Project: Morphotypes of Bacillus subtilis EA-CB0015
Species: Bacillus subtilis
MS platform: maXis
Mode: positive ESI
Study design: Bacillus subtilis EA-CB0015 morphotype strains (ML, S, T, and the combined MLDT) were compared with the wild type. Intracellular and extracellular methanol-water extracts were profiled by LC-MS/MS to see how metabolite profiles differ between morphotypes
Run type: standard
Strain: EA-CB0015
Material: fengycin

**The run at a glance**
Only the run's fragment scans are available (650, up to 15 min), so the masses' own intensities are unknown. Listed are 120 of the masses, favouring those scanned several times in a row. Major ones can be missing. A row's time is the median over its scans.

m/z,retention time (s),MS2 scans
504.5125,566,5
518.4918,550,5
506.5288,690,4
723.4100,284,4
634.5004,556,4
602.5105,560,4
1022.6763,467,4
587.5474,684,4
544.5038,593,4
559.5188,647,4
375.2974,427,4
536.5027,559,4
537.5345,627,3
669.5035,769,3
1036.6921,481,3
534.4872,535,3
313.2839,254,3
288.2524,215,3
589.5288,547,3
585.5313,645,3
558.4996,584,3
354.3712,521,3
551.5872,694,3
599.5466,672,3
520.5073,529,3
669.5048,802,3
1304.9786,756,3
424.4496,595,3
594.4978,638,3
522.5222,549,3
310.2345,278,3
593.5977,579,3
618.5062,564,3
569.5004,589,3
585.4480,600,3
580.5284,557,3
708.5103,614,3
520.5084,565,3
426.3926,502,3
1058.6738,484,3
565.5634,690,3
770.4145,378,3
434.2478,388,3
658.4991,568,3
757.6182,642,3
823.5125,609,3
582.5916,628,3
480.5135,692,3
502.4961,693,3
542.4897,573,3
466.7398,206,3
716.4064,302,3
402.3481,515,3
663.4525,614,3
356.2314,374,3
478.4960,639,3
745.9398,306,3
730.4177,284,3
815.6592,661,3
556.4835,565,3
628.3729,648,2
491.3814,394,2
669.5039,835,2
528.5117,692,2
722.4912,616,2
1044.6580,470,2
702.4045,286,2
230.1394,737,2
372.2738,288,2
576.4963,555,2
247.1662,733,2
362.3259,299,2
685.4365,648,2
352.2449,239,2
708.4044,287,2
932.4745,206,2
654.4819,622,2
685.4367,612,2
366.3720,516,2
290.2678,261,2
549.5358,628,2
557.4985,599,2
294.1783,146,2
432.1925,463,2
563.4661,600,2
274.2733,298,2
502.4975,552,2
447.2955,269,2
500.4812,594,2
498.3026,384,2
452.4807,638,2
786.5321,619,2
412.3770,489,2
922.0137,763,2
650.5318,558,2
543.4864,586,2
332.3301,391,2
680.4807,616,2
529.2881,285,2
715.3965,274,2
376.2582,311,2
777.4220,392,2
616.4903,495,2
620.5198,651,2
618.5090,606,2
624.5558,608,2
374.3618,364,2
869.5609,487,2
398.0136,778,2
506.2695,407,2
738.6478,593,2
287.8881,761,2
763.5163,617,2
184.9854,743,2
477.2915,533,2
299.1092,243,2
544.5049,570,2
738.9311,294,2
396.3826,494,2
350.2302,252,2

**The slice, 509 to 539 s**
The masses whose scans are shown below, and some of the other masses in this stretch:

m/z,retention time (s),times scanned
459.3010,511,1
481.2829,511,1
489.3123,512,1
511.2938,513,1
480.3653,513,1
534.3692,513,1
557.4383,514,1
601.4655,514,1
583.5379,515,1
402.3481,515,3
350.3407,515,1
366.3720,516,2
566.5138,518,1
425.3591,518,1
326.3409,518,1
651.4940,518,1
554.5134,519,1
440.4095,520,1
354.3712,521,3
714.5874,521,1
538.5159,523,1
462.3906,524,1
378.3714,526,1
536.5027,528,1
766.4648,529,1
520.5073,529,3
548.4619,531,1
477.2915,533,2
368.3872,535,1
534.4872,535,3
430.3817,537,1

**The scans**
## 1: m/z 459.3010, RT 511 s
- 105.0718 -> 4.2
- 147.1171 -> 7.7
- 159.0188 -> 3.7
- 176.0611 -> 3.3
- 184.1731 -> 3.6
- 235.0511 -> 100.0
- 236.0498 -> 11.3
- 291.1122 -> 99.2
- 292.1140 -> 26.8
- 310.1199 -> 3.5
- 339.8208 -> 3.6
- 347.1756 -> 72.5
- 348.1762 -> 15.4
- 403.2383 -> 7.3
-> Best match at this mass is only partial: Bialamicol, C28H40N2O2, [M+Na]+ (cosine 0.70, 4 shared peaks). Ranked ion formulas (unconfirmed): C30H39N2O2+, score 0.20. Low-mass fragments fit 147.1171 C11H15+.

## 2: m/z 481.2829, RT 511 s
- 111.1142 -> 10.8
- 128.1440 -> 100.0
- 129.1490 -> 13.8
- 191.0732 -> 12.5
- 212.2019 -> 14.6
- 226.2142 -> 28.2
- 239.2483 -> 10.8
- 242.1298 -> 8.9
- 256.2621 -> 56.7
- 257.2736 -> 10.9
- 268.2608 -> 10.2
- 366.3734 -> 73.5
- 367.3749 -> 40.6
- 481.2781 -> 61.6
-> Ion formula C28H43NaO3P+; adduct and structure open. Another ion of the same compound would help confirm this. Much of the strong signal is not assigned to this ion.

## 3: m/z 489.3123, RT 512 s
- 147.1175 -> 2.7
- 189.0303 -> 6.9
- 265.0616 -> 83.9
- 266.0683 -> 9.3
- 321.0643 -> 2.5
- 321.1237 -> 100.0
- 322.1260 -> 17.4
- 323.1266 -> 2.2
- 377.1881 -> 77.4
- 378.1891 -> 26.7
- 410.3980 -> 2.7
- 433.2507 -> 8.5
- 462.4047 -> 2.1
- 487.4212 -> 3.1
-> C29H46O4P+; most likely C29H45O4P as [M+H]+. No structure assigned. Class: Organic phosphoric acids and derivatives.
Peaks:
189.0303: C7H10O4P+
265.0616: C13H14O4P+
321.1237: C17H22O4P+
377.1881: C21H30O4P+
433.2507: C25H38O4P+

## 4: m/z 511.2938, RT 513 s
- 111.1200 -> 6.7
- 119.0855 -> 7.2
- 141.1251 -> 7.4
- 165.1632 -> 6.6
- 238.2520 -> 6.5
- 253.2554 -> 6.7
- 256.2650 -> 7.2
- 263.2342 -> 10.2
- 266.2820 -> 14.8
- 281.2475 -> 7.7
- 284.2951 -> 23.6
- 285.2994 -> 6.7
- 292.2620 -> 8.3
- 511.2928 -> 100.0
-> Comes out with scan 3, and the two masses fit one molecule, C29H45O4P, as [M+H]+ there and [M+Na]+ here. That would make the ion C29H45NaO4P+.

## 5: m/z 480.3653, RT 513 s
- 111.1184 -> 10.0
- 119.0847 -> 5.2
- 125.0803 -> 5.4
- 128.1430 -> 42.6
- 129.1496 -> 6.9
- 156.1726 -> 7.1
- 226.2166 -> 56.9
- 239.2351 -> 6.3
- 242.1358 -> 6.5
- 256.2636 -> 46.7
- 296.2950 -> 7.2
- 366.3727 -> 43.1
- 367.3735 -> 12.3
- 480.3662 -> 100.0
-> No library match. Formula: undetermined. Low-mass fragments fit 128.1430 C8H18N+, 111.1184 C8H15+.

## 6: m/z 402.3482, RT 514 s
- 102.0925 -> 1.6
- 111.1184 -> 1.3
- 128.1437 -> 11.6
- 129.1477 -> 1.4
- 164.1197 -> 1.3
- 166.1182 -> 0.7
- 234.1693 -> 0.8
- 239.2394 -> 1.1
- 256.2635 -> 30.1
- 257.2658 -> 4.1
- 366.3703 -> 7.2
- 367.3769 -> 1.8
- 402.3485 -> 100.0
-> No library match. Ranked ion formulas (unconfirmed): C25H44N3O+, score 0.43. Low-mass fragments fit 128.1437 C8H18N+.

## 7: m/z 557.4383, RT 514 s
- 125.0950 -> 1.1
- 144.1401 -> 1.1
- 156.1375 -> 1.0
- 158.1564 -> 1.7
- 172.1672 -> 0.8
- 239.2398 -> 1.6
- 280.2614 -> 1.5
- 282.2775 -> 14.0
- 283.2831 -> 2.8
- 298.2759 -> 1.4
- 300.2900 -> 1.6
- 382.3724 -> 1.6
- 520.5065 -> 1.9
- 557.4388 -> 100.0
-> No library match. Formula: undetermined. Low-mass fragments fit 144.1401 C8H18NO+.

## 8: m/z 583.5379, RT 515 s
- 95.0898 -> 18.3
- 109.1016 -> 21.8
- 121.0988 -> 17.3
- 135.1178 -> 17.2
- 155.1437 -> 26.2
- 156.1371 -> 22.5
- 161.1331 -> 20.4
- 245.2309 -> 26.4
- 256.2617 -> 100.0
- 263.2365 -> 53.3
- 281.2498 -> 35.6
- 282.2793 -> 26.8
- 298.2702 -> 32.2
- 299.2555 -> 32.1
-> Ion formula probably C35H71N2O4+. Another ion of the same compound would help confirm this.
Peaks:
109.1016: C8H13+
121.0988: C4H13N2O2+
135.1178: C10H15+
155.1437: C10H19O+
161.1331: C12H17+
263.2365: C18H31O+
281.2498: C18H33O2+
282.2793: C18H36NO+

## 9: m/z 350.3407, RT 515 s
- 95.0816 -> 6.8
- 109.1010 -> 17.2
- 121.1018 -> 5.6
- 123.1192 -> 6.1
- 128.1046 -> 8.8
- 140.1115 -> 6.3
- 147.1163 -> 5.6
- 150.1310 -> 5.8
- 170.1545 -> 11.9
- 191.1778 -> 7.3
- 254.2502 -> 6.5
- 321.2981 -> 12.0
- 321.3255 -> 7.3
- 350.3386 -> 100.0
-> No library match. Formula: undetermined. Low-mass fragments fit 121.1018 C9H13+.

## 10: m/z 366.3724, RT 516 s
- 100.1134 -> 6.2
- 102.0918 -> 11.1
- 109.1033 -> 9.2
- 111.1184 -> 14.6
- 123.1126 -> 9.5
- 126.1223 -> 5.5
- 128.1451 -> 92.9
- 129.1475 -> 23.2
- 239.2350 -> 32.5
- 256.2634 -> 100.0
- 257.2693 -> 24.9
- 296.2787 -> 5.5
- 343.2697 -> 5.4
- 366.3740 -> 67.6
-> C24H48NO+; most likely C24H47NO as [M+H]+. No structure assigned. A better scan would help confirm this.
Candidates for C24H47NO [M+H]+, with the chance of each:
N-cyclohexyloctadecanamide, CCCCCCCCCCCCCCCCCC(=O)NC1CCCCC1: 29%
other: 71%
Peaks:
100.1134: C6H14N+
102.0918: C5H12NO+
111.1184: C8H15+
128.1451: C8H18N+
256.2634: C16H34NO+
366.3740: precursor

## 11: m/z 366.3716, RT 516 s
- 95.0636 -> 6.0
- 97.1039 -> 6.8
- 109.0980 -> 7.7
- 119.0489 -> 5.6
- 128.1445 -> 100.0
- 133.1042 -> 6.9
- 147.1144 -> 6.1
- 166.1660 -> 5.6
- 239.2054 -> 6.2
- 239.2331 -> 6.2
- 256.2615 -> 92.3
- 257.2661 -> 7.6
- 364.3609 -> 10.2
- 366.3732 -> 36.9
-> Ion formula probably C24H48NO+. A better scan would help confirm this.

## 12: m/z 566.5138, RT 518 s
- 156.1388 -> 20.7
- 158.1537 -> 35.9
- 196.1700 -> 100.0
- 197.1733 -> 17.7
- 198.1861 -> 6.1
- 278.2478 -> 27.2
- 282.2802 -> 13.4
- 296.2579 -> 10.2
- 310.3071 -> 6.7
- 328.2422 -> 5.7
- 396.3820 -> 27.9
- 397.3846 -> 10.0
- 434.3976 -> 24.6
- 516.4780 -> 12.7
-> Ion formula probably C35H68NO4+.
Peaks:
156.1388: C9H18NO+
158.1537: C9H20NO+
196.1700: C12H22NO+
198.1861: C12H24NO+
278.2478: C18H32NO+
282.2802: C18H36NO+
296.2579: C18H34NO2+
396.3820: C25H50NO2+
434.3976: C28H52NO2+
516.4780: C34H62NO2+

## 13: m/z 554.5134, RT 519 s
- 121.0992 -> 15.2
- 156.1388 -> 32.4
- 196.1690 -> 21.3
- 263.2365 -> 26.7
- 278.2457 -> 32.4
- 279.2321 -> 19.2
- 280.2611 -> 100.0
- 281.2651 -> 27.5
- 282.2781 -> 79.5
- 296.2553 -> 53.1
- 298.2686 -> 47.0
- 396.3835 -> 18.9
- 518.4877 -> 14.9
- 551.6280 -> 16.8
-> Ion formula probably C34H68NO4+.

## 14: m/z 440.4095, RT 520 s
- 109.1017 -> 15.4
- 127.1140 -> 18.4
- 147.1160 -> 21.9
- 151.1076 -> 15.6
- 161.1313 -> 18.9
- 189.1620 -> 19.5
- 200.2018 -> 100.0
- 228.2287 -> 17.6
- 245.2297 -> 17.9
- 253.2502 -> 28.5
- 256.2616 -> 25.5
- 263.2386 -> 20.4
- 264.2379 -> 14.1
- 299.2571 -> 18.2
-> Ion formula probably C27H54NO3+. A better scan would help confirm this.

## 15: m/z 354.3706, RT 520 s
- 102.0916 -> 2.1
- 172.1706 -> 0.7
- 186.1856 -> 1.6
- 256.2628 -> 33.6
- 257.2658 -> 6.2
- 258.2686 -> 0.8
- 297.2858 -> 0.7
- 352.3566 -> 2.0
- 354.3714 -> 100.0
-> C23H48NO+; most likely C23H47NO as [M+H]+. No structure assigned. Class: Fatty Acyls.
Candidates for C23H47NO [M+H]+, with the chance of each:
N-heptylhexadecanamide, CCCCCCCCCCCCCCCC(=O)NCCCCCCC: 49%
other: 51%
Peaks:
102.0916: C5H12NO+
186.1856: C11H24NO+
256.2628: C16H34NO+
354.3714: precursor

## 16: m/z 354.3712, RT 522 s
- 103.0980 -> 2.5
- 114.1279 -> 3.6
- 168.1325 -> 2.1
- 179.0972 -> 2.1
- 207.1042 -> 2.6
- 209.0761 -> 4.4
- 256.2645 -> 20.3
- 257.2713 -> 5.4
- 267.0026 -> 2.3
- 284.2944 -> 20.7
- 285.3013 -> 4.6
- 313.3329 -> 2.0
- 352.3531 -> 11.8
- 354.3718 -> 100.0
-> C23H48NO+; most likely C23H47NO as [M+H]+. No structure assigned. Class: Fatty Acyls. A better scan would help confirm this.
Candidates for C23H47NO [M+H]+, with the chance of each:
amylamine-C18:0, CCCCCCCCCCCCCCCCCC(=O)NCCCCC: 20%
N-(3-methylbutyl)octadecanamide, CCCCCCCCCCCCCCCCCC(=O)NCCC(C)C: 12%
CCCCCCCCCCCCCCCCCC(=O)NCC(C)CC (in silico): 8%
other: 60%
Peaks:
114.1279: C7H16N+
256.2645: C16H34NO+
284.2944: C18H38NO+
354.3718: precursor

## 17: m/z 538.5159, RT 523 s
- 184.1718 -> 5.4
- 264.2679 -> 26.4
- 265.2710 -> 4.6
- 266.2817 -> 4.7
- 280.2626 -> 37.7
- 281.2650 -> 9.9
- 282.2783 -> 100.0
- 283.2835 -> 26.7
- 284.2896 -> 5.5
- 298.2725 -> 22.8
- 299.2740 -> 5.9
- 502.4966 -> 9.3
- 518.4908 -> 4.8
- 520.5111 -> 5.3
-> A weak lead: Cer 34:1;O2, C34H67NO3, [M+H]+.
Peaks:
184.1718: C11H22NO+
264.2679: C18H34N+
280.2626: C18H34NO+
282.2783: C18H36NO+
298.2725: C18H36NO2+
502.4966: C34H64NO+
520.5111: C34H66NO2+

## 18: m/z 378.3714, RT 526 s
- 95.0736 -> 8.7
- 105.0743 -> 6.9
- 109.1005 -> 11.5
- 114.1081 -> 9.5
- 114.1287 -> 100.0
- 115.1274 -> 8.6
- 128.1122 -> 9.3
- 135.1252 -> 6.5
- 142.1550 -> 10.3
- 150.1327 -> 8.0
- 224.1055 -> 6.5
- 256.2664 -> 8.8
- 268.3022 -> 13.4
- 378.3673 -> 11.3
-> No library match. Ranked ion formulas (unconfirmed): C25H48NO+, score 0.43. Low-mass fragments fit 114.1287 C7H16N+.

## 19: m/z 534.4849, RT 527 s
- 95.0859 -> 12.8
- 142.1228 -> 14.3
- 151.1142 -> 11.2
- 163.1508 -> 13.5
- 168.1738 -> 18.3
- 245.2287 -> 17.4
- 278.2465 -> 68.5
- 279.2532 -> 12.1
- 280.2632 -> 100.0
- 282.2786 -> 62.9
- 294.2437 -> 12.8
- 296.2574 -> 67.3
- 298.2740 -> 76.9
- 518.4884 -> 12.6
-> Ion formula probably C34H64NO3+.
Peaks:
95.0859: C7H11+
142.1228: C8H16NO+
168.1738: C11H22N+
245.2287: C18H29+
278.2465: C18H32NO+
280.2632: C18H34NO+
282.2786: C18H36NO+
294.2437: C18H32NO2+
296.2574: C18H34NO2+
298.2740: C18H36NO2+

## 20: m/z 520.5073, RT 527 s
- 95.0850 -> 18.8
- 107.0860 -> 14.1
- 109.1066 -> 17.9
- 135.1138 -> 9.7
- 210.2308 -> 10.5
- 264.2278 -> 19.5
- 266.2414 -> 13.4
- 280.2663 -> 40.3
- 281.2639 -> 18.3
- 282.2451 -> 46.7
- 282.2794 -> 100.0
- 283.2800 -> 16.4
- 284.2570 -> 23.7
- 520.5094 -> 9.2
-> Ion formula probably C34H66NO2+.
Peaks:
95.0850: C7H11+
107.0860: C8H11+
280.2663: C18H34NO+
282.2451: C17H32NO2+
282.2794: C18H36NO+
284.2570: C17H34NO2+
520.5094: precursor

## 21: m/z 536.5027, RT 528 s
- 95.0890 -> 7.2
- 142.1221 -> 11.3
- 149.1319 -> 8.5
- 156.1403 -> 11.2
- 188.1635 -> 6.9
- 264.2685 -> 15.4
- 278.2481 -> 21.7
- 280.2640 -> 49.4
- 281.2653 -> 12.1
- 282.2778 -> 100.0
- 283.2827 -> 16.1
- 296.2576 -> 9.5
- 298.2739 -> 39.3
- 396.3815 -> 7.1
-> C34H66NO3+; most likely C34H65NO3 as [M+H]+. No structure assigned.
Peaks:
142.1221: C8H16NO+
149.1319: C11H17+
188.1635: C10H22NO2+
264.2685: C18H34N+
278.2481: C18H32NO+
280.2640: C18H34NO+
282.2778: C18H36NO+
296.2576: C18H34NO2+
298.2739: C18H36NO2+
396.3815: C25H50NO2+

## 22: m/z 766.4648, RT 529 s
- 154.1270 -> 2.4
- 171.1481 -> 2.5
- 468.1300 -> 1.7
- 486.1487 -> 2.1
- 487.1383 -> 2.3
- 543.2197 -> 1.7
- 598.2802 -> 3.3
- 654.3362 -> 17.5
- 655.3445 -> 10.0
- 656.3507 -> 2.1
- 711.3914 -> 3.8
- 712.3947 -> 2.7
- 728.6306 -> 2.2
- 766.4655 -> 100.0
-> Tentatively Iscotrizinol, CCCCC(CC)COC(=O)c1ccc(Nc2nc(Nc3ccc(C(=O)NC(C)(C)C)cc3)nc(Nc3ccc(C(=O)OCC(CC)CCCC)cc3)n2)cc1 (C44H59N7O5, [M+H]+). Class: Benzene and substituted derivatives.
Candidates for C44H59N7O5 [M+H]+, with the chance of each:
Iscotrizinol, CCCCC(CC)COC(=O)c1ccc(Nc2nc(Nc3ccc(C(=O)NC(C)(C)C)cc3)nc(Nc3ccc(C(=O)OCC(CC)CCCC)cc3)n2)cc1: 62%
CCCCNC(=O)c1ccc(Nc2nc(Nc3ccc(C(=O)OCC(CC)CCCC)cc3)nc(Nc3ccc(C(=O)OCC(CC)CCCC)cc3)n2)cc1: 6%
other: 32%
Peaks:
468.1300: C25H18N5O5+
598.2802: C32H36N7O5+
654.3362: C36H44N7O5+
766.4655: precursor

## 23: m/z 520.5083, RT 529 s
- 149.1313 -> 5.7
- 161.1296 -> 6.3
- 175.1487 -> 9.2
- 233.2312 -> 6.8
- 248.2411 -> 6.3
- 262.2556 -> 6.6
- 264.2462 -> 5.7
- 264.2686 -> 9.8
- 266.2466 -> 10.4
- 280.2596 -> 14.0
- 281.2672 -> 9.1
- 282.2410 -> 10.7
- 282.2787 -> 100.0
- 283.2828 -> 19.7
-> Ion formula probably C34H66NO2+.
Peaks:
175.1487: C13H19+
262.2556: C18H32N+
264.2686: C18H34N+
266.2466: C17H32NO+
282.2410: C17H32NO2+
282.2787: C18H36NO+

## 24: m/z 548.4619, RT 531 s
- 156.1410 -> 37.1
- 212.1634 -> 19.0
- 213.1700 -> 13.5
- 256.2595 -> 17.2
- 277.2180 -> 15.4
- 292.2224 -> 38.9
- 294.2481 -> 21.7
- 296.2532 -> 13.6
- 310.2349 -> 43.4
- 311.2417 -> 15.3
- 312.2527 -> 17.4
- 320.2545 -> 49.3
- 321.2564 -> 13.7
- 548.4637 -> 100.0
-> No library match. Formula: undetermined.

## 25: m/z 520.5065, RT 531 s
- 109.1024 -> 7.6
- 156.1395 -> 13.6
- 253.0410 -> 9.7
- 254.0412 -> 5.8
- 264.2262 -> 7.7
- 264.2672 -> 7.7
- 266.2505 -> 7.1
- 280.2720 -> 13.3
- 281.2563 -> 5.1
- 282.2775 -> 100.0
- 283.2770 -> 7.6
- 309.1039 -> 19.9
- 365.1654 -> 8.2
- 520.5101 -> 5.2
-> Ion formula probably C34H66NO2+.
Peaks:
109.1024: C8H13+
156.1395: C9H18NO+
264.2672: C18H34N+
266.2505: C17H32NO+
282.2775: C18H36NO+
520.5101: precursor

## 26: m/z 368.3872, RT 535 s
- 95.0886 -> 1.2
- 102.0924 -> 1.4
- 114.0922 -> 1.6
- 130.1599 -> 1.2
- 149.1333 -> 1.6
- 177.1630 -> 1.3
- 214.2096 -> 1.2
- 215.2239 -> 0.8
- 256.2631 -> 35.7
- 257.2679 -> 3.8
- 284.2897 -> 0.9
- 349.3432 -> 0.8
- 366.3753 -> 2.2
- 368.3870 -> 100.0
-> C24H50NO+; most likely C24H49NO as [M+H]+. No structure assigned. Class: Fatty Acyls.
Candidates for C24H49NO [M+H]+, with the chance of each:
N-octylhexadecanamide, CCCCCCCCCCCCCCCC(=O)NCCCCCCCC: 38%
14-methyl-N-octylpentadecanamide, CCCCCCCCNC(=O)CCCCCCCCCCCCC(C)C: 4%
other: 58%
Peaks:
114.0922: C6H12NO+
149.1333: C11H17+
256.2631: C16H34NO+
368.3870: precursor

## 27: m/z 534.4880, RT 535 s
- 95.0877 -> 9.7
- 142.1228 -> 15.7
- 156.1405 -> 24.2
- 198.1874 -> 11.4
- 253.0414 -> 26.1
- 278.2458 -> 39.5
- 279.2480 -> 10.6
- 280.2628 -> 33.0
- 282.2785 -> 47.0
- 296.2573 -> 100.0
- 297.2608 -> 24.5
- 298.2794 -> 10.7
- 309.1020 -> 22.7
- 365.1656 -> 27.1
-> Ion formula probably C34H64NO3+. A better scan would help confirm this.
Peaks:
142.1228: C8H16NO+
198.1874: C12H24NO+
280.2628: C18H34NO+
282.2785: C18H36NO+
296.2573: C18H34NO2+

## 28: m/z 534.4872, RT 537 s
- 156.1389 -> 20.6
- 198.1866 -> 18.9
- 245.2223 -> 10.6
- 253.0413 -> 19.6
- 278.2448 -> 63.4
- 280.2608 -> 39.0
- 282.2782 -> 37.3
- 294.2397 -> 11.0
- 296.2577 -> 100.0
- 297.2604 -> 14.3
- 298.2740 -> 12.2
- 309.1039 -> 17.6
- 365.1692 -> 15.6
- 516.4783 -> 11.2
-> Ion formula probably C34H64NO3+.
Peaks:
156.1389: C9H18NO+
198.1866: C12H24NO+
282.2782: C18H36NO+
296.2577: C18H34NO2+
298.2740: C18H36NO2+
516.4783: C34H62NO2+

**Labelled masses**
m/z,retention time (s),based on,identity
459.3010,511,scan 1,unassigned
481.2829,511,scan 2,probably C28H43NaO3P+ (the spectrum may be mixed)
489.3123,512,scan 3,probably C29H45O4P [M+H]+
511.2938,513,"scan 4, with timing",probably [M+Na]+ of the molecule that gives 489.3123 (C29H45O4P)
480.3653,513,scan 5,unassigned
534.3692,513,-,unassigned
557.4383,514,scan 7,unassigned
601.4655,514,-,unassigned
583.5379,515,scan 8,tentatively C35H71N2O4+
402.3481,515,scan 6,unassigned
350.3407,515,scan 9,unassigned
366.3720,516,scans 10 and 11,probably C24H47NO [M+H]+
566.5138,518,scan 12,tentatively C35H68NO4+
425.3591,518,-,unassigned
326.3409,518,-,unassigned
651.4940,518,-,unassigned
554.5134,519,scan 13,tentatively C34H68NO4+
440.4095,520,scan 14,tentatively C27H54NO3+
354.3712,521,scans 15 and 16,probably C23H47NO [M+H]+
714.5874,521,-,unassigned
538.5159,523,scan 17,"tentatively Cer 34:1;O2, C34H67NO3 [M+H]+"
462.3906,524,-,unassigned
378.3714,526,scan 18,unassigned
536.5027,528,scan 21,probably C34H65NO3 [M+H]+
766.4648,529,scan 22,"tentatively Iscotrizinol, C44H59N7O5 [M+H]+, usually a lab contaminant"
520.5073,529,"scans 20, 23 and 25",tentatively C34H66NO2+
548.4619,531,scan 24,unassigned
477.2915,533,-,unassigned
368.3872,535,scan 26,probably C24H49NO [M+H]+
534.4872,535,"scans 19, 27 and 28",tentatively C34H64NO3+
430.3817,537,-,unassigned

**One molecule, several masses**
- At 512 s, 2 masses probably come from one molecule, C29H45O4P: 489.3123 [M+H]+ and 511.2938 [M+Na]+.